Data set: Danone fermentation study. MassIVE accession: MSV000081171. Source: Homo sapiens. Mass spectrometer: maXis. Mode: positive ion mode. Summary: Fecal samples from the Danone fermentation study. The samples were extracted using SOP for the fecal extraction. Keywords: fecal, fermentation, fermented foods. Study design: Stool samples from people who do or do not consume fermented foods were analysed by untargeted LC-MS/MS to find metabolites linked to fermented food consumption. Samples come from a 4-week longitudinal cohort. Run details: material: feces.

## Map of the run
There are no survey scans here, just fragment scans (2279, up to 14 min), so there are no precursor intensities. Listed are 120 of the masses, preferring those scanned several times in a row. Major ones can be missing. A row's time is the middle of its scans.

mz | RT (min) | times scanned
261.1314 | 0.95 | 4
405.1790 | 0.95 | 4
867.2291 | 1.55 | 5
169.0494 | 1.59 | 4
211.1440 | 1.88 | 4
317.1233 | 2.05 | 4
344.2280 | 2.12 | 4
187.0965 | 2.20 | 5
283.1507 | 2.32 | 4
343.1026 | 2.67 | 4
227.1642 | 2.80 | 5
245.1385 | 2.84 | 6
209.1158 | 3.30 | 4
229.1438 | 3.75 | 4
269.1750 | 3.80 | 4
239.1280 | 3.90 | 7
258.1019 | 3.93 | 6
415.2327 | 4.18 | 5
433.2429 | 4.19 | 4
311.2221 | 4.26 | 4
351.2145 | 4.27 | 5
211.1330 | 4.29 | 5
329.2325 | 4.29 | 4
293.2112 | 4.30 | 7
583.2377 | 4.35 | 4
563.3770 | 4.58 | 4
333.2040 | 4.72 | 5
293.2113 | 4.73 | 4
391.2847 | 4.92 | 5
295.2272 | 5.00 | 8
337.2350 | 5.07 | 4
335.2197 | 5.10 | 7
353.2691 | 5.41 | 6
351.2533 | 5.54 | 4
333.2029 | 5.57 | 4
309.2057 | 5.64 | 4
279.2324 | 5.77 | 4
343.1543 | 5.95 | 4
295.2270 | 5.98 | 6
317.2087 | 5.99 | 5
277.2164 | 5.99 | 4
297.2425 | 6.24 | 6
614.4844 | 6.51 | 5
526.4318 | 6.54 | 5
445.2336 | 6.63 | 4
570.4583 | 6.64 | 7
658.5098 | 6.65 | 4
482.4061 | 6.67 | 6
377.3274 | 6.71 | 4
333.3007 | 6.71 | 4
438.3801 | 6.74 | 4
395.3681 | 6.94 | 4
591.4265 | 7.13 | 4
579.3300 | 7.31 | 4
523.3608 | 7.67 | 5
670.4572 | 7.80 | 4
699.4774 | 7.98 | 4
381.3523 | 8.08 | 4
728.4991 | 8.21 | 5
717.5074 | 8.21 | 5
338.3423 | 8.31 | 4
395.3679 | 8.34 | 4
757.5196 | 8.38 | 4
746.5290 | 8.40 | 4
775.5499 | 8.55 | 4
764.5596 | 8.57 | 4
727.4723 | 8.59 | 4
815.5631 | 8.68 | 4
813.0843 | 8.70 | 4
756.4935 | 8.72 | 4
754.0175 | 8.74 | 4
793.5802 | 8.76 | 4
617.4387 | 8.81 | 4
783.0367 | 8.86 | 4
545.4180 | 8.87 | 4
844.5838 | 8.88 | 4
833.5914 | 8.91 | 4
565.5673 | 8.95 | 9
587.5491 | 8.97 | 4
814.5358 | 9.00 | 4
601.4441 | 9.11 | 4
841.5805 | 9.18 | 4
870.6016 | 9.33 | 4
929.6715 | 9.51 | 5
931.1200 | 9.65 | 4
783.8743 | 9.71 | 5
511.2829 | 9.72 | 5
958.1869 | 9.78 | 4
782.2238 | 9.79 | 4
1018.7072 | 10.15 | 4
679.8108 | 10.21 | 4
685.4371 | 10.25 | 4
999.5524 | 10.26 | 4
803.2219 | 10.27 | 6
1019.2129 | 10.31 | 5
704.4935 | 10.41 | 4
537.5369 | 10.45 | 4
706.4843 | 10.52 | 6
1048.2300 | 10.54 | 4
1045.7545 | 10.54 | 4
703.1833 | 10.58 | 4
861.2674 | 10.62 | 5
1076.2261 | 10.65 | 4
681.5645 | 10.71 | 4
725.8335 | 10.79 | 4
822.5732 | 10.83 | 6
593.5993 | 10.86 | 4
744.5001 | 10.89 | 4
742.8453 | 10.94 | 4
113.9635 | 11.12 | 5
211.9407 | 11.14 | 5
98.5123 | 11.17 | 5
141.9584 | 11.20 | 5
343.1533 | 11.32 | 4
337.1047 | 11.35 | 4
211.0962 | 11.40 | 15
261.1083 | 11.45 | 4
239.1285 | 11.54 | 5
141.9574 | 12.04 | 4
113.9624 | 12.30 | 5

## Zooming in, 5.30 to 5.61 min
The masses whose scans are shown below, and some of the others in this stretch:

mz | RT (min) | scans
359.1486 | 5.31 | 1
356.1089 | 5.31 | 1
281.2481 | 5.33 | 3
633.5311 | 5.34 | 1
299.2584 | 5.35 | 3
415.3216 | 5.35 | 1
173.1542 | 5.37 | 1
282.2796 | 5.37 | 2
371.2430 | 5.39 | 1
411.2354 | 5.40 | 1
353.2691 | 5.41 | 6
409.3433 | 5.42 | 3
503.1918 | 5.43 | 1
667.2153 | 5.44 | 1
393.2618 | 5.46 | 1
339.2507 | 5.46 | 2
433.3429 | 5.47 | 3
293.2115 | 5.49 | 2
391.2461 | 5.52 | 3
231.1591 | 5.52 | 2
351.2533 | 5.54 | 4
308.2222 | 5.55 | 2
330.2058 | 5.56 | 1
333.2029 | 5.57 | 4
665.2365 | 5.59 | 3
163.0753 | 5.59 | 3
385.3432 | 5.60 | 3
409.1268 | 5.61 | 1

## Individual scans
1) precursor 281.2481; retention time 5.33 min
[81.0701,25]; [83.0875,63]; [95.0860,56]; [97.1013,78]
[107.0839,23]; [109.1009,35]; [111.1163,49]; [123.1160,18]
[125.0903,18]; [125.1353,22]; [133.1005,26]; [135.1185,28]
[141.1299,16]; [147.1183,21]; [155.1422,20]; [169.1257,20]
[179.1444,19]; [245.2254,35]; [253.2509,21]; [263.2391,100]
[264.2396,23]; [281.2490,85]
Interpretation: Ion formula C18H33O2+; adduct and structure open. This scan alone may not settle the call.

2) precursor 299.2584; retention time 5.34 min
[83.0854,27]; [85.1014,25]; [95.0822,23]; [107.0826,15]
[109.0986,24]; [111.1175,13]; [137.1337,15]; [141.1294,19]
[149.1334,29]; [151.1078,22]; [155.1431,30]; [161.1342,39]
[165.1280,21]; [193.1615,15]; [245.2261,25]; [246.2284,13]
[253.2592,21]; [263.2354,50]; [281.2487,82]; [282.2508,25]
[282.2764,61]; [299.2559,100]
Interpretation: Losses from the precursor: H2O to 281.2487, 3 H2O to 245.2261. By mass alone: 155.1431 C10H19O+, 111.1175 C8H15+, 85.1014 C6H13+, 83.0854 C6H11+. No confident formula. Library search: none.

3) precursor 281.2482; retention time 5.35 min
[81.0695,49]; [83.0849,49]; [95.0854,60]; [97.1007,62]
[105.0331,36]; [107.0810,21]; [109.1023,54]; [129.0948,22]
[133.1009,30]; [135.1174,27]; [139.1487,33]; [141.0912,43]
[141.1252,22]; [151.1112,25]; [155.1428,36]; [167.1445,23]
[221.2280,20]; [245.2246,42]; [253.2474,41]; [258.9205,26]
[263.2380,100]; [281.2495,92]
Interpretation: Ion formula C18H33O2+; adduct and structure open.

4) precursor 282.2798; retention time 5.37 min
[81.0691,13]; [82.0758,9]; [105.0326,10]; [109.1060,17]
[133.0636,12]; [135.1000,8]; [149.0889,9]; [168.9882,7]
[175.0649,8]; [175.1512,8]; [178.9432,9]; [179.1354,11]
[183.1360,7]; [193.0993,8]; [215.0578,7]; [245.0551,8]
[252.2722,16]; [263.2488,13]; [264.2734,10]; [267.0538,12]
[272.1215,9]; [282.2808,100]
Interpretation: Tentative composition C18H36NO+.

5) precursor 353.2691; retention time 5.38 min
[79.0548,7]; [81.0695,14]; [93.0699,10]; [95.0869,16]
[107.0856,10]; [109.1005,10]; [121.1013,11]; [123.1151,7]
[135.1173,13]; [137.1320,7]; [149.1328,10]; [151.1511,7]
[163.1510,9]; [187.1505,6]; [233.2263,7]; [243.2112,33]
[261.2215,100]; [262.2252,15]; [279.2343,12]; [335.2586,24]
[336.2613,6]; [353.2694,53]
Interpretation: Likely formula C21H36O4 ([M+H]+, ion C21H37O4+). Class: Fatty Acyls.
Peaks: 353.2694: precursor; 335.2586: C21H35O3+; 261.2215: C18H29O+; 243.2112: C18H27+; 233.2263: C17H29+; 149.1328: C11H17+; 137.1320: C10H17+; 135.1173: C10H15+; 121.1013: C9H13+; 109.1005: C8H13+; 107.0856: C8H11+; 93.0699: C7H9+; 81.0695: C6H9+; 79.0548: C6H7+

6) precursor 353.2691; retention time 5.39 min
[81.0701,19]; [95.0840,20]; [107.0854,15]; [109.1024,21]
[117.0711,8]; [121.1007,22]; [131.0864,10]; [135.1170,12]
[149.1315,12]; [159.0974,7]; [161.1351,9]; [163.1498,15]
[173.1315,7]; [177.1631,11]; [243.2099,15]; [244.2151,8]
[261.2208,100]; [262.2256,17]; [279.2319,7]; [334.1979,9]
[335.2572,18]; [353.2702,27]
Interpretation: Likely formula C21H36O4 ([M+H]+, ion C21H37O4+).
Peaks: 353.2702: precursor; 335.2572: C21H35O3+; 279.2319: C18H31O2+; 261.2208: C18H29O+; 243.2099: C18H27+; 177.1631: C13H21+; 173.1315: C13H17+; 149.1315: C11H17+; 135.1170: C10H15+; 131.0864: C10H11+; 121.1007: C9H13+; 107.0854: C8H11+; 81.0701: C6H9+

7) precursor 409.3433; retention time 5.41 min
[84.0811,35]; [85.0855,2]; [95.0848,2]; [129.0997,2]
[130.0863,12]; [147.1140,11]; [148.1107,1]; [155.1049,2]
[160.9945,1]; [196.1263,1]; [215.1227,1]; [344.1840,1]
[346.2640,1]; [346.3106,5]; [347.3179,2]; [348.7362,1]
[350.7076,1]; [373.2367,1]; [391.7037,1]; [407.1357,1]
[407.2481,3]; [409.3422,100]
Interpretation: A weak lead: FA 18:2 amide of lysine, C24H44N2O3, [M+H]+. This scan alone may not settle the call.
Peaks: 409.3422: precursor; 346.3106: C23H40NO+; 130.0863: C6H12NO2+; 95.0848: C7H11+; 84.0811: C5H10N+

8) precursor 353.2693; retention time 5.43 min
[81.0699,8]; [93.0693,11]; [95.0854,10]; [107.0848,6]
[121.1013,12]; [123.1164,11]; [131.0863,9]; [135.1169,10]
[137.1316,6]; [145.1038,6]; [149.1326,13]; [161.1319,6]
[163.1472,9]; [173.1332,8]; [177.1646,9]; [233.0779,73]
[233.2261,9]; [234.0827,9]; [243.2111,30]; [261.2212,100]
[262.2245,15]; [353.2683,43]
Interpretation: Likely the lipid MG 18:3 (C21H36O4, [M+H]+).
Peaks: 353.2683: precursor; 261.2212: C18H29O+; 243.2111: C18H27+; 233.2261: C17H29+; 177.1646: C13H21+; 173.1332: C13H17+; 163.1472: C12H19+; 161.1319: C12H17+; 149.1326: C11H17+; 137.1316: C10H17+; 135.1169: C10H15+; 131.0863: C10H11+; 123.1164: C9H15+; 121.1013: C9H13+; 107.0848: C8H11+; 95.0854: C7H11+; 93.0693: C7H9+; 81.0699: C6H9+

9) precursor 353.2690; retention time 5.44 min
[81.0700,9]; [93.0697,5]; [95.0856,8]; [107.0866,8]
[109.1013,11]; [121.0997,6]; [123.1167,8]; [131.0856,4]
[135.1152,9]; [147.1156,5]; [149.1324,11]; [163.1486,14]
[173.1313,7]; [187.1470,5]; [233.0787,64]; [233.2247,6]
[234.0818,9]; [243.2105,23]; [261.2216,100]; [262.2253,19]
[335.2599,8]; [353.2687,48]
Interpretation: Ion formula C21H37O4+; adduct and structure open. This scan alone may not settle the call.
Peaks: 353.2687: precursor; 261.2216: C18H29O+; 243.2105: C18H27+; 163.1486: C12H19+; 149.1324: C11H17+; 131.0856: C10H11+; 123.1167: C9H15+; 109.1013: C8H13+; 95.0856: C7H11+; 93.0697: C7H9+; 81.0700: C6H9+

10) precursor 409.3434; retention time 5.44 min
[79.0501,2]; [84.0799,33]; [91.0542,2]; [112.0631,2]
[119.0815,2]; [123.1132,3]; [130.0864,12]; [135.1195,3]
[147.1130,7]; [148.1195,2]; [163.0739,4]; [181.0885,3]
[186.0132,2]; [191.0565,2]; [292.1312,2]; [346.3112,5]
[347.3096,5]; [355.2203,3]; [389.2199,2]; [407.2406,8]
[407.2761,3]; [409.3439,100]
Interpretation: Likely formula C24H44N2O3 ([M+H]+, ion C24H45N2O3+). Class: Carboxylic acids and derivatives.
Peaks: 409.3439: precursor; 346.3112: C23H40NO+; 147.1130: C6H15N2O2+; 130.0864: C6H12NO2+; 119.0815: C4H11N2O2+; 91.0542: C7H7+; 84.0799: C5H10N+

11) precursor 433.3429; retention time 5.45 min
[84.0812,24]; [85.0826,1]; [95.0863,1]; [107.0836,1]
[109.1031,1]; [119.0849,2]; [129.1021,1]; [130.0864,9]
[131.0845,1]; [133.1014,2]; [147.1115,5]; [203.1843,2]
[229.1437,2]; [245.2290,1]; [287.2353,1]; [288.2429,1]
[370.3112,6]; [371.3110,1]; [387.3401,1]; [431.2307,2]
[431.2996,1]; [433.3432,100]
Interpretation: A weak lead: FA 20:4 amide of lysine, C26H44N2O3, [M+H]+. This scan alone may not settle the call.
Peaks: 433.3432: precursor; 370.3112: C25H40NO+; 133.1014: C10H13+; 130.0864: C6H12NO2+; 129.1021: C6H13N2O+; 119.0849: C9H11+; 95.0863: C7H11+; 84.0812: C5H10N+

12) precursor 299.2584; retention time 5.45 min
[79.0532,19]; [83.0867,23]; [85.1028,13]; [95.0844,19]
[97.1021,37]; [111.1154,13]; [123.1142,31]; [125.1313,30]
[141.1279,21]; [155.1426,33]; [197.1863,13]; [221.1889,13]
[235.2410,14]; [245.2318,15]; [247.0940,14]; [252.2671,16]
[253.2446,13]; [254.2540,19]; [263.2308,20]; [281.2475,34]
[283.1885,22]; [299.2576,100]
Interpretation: Ion formula C18H35O3+; adduct and structure open.

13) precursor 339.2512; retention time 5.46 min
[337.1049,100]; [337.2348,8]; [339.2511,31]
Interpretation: Tentative composition C18H36NaO4+. Some main peaks are unassigned, so the spectrum may be mixed.

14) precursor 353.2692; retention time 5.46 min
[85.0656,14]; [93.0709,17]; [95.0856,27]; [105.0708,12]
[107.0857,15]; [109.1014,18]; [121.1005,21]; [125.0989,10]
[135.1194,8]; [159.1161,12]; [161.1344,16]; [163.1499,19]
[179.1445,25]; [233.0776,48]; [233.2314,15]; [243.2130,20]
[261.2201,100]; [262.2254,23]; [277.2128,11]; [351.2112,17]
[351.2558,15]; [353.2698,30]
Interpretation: Likely formula C21H36O4 ([M+H]+, ion C21H37O4+).

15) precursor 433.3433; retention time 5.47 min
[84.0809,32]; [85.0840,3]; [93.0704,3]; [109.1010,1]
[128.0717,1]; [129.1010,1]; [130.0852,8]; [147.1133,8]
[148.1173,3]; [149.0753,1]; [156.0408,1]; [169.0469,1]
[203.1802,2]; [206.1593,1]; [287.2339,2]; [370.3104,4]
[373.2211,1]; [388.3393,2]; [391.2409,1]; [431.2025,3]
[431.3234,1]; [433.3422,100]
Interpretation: Likely formula C26H44N2O3 ([M+H]+, ion C26H45N2O3+). Class: Carboxylic acids and derivatives.
Peaks: 433.3422: precursor; 370.3104: C25H40NO+; 287.2339: C15H31N2O3+; 203.1802: C15H23+; 147.1133: C6H15N2O2+; 93.0704: C7H9+; 84.0809: C5H10N+

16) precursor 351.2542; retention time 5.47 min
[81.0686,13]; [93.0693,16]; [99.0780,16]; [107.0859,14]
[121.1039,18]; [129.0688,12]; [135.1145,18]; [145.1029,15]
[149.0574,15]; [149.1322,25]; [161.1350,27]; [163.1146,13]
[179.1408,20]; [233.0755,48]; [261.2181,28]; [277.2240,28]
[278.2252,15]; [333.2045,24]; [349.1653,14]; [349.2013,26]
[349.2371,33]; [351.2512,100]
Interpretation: Ion formula C21H35O4+; adduct and structure open. This scan alone may not settle the call. Some main peaks are unassigned, so the spectrum may be mixed.

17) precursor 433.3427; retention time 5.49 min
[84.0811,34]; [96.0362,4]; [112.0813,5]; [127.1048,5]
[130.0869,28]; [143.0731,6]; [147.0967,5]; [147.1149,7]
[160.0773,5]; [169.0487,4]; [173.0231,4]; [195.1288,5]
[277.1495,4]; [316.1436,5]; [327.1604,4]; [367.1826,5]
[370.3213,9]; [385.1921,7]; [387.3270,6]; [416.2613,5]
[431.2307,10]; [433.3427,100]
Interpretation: A weak lead: FA 20:4 amide of lysine, C26H44N2O3, [M+H]+.

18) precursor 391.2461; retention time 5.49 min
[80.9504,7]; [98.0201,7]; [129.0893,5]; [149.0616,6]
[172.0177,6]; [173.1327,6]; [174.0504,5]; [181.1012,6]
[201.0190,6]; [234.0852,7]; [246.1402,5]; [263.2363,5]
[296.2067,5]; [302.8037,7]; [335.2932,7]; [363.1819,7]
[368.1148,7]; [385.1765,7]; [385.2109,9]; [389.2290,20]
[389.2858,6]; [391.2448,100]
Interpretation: Tentative composition C21H36NaO5+. This scan alone may not settle the call.

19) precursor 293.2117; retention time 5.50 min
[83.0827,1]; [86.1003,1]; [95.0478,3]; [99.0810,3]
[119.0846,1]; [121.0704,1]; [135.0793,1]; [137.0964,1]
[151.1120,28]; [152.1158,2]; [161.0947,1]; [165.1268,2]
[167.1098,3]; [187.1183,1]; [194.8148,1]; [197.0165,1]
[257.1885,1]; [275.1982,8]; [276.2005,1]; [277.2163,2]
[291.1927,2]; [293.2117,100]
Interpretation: Ion formula C18H29O3+; adduct and structure open.
Chance of each structure for C18H28O3 [M+H]+: Mueggelone, CCC=CCC1OC1C=CC1CCCCCCCC(=O)O1, p=19%; other, p=81%
Peaks: 293.2117: precursor; 165.1268: C11H17O+; 151.1120: C10H15O+; 137.0964: C9H13O+; 119.0846: C9H11+; 99.0810: C6H11O+

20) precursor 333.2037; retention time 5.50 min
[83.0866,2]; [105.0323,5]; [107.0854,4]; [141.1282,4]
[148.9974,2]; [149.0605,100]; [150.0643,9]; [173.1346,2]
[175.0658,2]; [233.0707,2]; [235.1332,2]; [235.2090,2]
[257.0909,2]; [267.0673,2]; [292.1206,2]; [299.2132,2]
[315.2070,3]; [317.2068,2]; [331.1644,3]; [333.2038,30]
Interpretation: Likely formula C18H30O4 ([M+Na]+, ion C18H30NaO4+). Another ion of the same compound would help confirm this.
Peaks: 333.2038: precursor; 149.0605: C9H9O2+; 141.1282: C9H17O+; 107.0854: C8H11+

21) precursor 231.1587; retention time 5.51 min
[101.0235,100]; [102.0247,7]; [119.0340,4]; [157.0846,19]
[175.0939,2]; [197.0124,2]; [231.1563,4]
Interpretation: Tentatively Dibutyl succinate, CCCCOC(=O)CCC(=O)OCCCC (C12H22O4, [M+H]+). This scan alone may not settle the call.
Chance of each structure for C12H22O4 [M+H]+: Dibutyl succinate, CCCCOC(=O)CCC(=O)OCCCC, p=69%; Diisobutyl succinate, CC(C)COC(=O)CCC(=O)OCC(C)C, p=4%; other, p=27%
Peaks: 231.1563: precursor; 119.0340: C4H7O4+; 101.0235: C4H5O3+

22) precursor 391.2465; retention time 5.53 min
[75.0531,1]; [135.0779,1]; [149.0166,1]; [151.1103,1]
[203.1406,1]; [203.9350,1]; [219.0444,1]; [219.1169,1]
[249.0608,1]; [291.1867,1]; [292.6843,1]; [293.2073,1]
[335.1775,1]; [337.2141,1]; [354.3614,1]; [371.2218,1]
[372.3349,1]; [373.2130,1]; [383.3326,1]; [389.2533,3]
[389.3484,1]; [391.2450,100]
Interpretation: Tentative composition C21H36NaO5+. This scan alone may not settle the call.

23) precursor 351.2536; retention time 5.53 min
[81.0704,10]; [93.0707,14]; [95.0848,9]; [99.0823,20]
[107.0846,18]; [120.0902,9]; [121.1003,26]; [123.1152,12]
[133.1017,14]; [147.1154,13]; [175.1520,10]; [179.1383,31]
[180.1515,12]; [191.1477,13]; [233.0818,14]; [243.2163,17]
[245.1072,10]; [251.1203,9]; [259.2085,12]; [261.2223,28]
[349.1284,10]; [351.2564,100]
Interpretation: By mass alone: 133.1017 C10H13+, 95.0848 C7H11+, 93.0707 C7H9+, 81.0704 C6H9+. No confident formula. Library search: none.

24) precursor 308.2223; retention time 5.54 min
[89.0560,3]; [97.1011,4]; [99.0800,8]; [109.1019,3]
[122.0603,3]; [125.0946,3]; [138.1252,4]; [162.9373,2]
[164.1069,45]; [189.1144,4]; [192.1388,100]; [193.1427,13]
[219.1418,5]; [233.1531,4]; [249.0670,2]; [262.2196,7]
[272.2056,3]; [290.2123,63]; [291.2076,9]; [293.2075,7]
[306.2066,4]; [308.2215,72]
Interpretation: Likely formula C18H29NO3 ([M+H]+, ion C18H30NO3+).
Chance of each structure for C18H29NO3 [M+H]+: CCCCCc1ccc(C(=O)CCCCCCCC(=O)O)[nH]1 (in silico), p=15%; other, p=85%
Peaks: 308.2215: precursor; 290.2123: C18H28NO2+; 192.1388: C12H18NO+; 164.1069: C10H14NO+; 99.0800: C6H11O+

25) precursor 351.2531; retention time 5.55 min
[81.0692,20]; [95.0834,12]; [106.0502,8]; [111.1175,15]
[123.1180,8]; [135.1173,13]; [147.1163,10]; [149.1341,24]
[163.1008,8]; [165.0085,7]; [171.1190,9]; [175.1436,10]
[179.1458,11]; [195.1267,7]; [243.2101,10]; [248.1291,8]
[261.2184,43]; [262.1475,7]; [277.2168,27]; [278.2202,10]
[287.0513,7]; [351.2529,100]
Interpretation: Tentative composition C21H35O4+.

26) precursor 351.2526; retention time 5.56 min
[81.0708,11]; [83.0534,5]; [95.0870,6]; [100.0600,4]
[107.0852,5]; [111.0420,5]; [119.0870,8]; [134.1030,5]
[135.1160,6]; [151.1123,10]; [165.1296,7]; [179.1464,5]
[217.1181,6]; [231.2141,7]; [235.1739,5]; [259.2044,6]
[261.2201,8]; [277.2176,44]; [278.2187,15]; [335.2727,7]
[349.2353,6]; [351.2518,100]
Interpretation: Ion formula C21H35O4+; adduct and structure open.
Peaks: 351.2518: precursor; 277.2176: C18H29O2+; 261.2201: C18H29O+; 259.2044: C18H27O+; 151.1123: C10H15O+; 135.1160: C10H15+; 107.0852: C8H11+; 81.0708: C6H9+

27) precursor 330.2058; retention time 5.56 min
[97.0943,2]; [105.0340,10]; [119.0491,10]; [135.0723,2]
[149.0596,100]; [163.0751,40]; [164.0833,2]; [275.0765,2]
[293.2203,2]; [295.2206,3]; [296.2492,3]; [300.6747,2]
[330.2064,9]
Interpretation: Ion formula C20H28NO3+; adduct and structure open.
Peaks: 330.2064: precursor; 163.0751: C10H11O2+; 149.0596: C9H9O2+; 119.0491: C8H7O+; 105.0340: C7H5O+

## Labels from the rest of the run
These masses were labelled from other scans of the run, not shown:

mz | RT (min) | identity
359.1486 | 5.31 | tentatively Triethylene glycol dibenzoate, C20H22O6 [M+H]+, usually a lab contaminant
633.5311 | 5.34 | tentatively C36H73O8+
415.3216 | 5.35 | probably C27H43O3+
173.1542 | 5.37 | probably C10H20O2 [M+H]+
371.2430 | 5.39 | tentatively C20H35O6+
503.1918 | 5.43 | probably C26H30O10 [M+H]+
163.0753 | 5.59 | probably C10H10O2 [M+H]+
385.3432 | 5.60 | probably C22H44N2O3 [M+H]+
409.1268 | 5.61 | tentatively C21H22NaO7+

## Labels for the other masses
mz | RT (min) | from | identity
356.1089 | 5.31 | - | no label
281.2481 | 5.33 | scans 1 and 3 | probably C18H33O2+
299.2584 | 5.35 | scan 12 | probably C18H35O3+
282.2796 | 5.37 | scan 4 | tentatively C18H36NO+
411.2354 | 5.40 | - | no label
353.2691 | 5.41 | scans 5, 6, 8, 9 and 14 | likely MG 18:3, C21H36O4 [M+H]+
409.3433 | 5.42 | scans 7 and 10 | tentatively FA 18:2 amide of lysine, C24H44N2O3 [M+H]+
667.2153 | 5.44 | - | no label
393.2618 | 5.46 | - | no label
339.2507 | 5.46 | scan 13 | tentatively C18H36NaO4+ (the spectrum may be mixed)
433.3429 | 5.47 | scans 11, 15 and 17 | tentatively FA 20:4 amide of lysine, C26H44N2O3 [M+H]+
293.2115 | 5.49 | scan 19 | C18H29O3+
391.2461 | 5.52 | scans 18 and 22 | tentatively C21H36NaO5+
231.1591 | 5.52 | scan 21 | tentatively Dibutyl succinate, C12H22O4 [M+H]+, usually a lab contaminant
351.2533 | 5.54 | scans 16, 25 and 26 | probably C21H35O4+ (the spectrum may be mixed)
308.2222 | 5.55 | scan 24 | probably C18H29NO3 [M+H]+
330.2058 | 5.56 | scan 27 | C20H28NO3+
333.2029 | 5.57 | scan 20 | probably C18H30O4 [M+Na]+
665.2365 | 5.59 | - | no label